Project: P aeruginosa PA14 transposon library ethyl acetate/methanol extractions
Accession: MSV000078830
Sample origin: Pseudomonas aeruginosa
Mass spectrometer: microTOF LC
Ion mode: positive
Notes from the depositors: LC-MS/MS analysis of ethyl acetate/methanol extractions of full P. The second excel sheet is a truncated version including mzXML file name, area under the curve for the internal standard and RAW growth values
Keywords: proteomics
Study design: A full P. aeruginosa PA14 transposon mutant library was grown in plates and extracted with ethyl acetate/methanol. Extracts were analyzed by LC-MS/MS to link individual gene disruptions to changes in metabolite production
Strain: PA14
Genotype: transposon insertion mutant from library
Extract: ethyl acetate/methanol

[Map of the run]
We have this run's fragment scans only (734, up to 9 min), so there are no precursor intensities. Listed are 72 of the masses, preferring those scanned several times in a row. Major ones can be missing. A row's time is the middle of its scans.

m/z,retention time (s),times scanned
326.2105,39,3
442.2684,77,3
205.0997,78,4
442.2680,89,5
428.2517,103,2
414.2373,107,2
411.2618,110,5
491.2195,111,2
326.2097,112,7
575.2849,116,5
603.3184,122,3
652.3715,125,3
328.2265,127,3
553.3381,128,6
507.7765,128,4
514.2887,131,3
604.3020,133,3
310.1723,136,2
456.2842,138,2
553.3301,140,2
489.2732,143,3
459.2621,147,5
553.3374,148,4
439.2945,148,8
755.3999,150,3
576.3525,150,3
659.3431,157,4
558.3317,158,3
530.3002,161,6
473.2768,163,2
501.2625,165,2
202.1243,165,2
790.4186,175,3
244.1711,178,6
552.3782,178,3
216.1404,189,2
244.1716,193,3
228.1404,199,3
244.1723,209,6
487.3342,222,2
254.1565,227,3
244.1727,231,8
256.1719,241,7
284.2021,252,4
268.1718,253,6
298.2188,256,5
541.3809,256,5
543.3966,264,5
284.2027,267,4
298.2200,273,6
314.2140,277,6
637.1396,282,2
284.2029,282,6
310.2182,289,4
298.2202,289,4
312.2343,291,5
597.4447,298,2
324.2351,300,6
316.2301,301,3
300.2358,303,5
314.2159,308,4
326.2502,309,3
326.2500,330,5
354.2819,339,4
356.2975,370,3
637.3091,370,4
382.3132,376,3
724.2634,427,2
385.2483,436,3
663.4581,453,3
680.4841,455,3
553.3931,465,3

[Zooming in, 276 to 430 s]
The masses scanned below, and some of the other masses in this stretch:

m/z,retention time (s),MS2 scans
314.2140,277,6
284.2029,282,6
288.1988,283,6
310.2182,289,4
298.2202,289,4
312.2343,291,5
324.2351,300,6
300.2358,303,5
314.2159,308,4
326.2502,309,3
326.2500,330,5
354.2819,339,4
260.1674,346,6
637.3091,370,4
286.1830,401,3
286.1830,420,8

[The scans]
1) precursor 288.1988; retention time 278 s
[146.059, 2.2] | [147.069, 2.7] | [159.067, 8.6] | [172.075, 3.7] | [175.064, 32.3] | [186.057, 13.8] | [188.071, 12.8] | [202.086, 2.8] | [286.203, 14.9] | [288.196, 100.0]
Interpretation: The ion is C18H26NO2+. Confidence 0.96. Class: Quinolines and derivatives.
Peak formulas, by exact mass:
  288.196 precursor
  202.086 C12H12NO2+ (loss of C6H14)
  188.071 C11H10NO2+
  172.075 C11H10NO+
  146.059 C9H8NO+

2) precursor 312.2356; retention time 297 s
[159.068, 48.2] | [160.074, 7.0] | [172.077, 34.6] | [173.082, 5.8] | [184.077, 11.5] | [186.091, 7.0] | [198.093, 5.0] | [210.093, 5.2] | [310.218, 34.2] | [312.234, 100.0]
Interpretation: Likely formula C21H29NO ([M+H]+, ion C21H30NO+). Confidence 0.91.
Peak formulas, by exact mass:
  312.234 precursor
  198.093 C13H12NO+
  186.091 C12H12NO+
  184.077 C12H10NO+
  172.077 C11H10NO+
Candidates for C21H29NO [M+H]+, with the chance of each:
  8% CCCCCCCCC=CCCc1cc(=O)c2ccccc2[nH]1 (in silico)
  7% 2-(3'-(2'-hexylcyclopropyl)propyl)-4-hydroxyquinoline, CCCCCCC1CC1CCCc1cc(=O)c2ccccc2[nH]1
  85% none of these

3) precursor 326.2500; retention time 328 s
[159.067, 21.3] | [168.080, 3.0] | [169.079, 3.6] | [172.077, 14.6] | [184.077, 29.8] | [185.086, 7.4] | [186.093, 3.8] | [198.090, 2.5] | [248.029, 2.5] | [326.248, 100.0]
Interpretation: Likely formula C22H31NO ([M+H]+, ion C22H32NO+). Confidence 0.94.
Peak formulas, by exact mass:
  326.248 precursor
  198.090 C13H12NO+
  186.093 C12H12NO+
  184.077 C12H10NO+
  172.077 C11H10NO+
  168.080 C12H10N+
Candidates for C22H31NO [M+H]+, with the chance of each:
  14% CCCCCCCCCCCC=Cc1cc(=O)c2ccccc2[nH]1 (in silico)
  5% 3-[(E)-dodec-1-enyl]-2-methyl-1H-quinolin-4-one, CCCCCCCCCCC=Cc1c(C)[nH]c2ccccc2c1=O
  81% none of these

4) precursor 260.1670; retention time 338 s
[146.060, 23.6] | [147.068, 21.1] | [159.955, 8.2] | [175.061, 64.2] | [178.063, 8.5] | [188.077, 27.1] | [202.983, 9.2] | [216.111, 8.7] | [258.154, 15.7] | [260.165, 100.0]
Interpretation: Likely formula C16H21NO2 ([M+H]+, ion C16H22NO2+). Confidence 0.92.
Peak formulas, by exact mass:
  260.165 precursor
  146.060 C9H8NO+
Candidates for C16H21NO2 [M+H]+, with the chance of each:
  39% 2-heptyl-3-hydroxy-4(1H)-Quinolone, CCCCCCCc1nc2ccccc2c(O)c1O
  61% none of these

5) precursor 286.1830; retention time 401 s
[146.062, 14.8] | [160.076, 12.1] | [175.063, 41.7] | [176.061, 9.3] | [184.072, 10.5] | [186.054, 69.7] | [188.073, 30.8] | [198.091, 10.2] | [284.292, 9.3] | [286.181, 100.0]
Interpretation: Likely formula C18H23NO2 ([M+H]+, ion C18H24NO2+). Confidence 0.94.
Peak formulas, by exact mass:
  286.181 precursor
  198.091 C13H12NO+ (loss of C5H12O)
  188.073 C11H10NO2+ (loss of C7H14)
  186.054 C11H8NO2+
  160.076 C10H10NO+
  146.062 C9H8NO+
Candidates for C18H23NO2 [M+H]+, with the chance of each:
  25% 1-hydroxy-2-(non-1-en-1-yl)quinolin-4-one, CCCCCCCC=Cc1cc(=O)c2ccccc2n1O
  9% CCCCCCCC=Cc1[nH]c2ccccc2c(=O)c1O (in silico)
  66% none of these

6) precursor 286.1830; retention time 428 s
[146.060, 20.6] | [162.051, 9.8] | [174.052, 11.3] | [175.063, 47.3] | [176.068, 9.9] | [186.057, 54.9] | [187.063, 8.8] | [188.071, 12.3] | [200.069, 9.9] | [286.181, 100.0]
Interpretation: Likely formula C18H23NO2 ([M+H]+, ion C18H24NO2+). Confidence 0.92.
Peak formulas, by exact mass:
  286.181 precursor
  200.069 C12H10NO2+ (loss of C6H14)
  188.071 C11H10NO2+ (loss of C7H14)
  186.057 C11H8NO2+
  146.060 C9H8NO+

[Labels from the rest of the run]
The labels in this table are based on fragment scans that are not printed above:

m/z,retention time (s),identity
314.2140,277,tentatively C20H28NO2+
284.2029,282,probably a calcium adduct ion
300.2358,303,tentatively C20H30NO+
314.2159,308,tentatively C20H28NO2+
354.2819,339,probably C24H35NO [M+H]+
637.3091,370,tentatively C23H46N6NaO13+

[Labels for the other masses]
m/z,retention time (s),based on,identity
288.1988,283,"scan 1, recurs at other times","C18H26NO2+ (perhaps background, or a peak's tail)"
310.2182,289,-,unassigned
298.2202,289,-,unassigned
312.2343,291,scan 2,probably C21H29NO [M+H]+
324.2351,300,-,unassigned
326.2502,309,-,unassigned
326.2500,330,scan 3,probably C22H31NO [M+H]+
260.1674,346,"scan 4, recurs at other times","probably C16H21NO2 [M+H]+ (perhaps background, or a peak's tail)"
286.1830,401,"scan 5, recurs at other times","probably C18H23NO2 [M+H]+ (perhaps background, or a peak's tail)"
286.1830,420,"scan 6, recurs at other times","probably C18H23NO2 [M+H]+ (perhaps background, or a peak's tail)"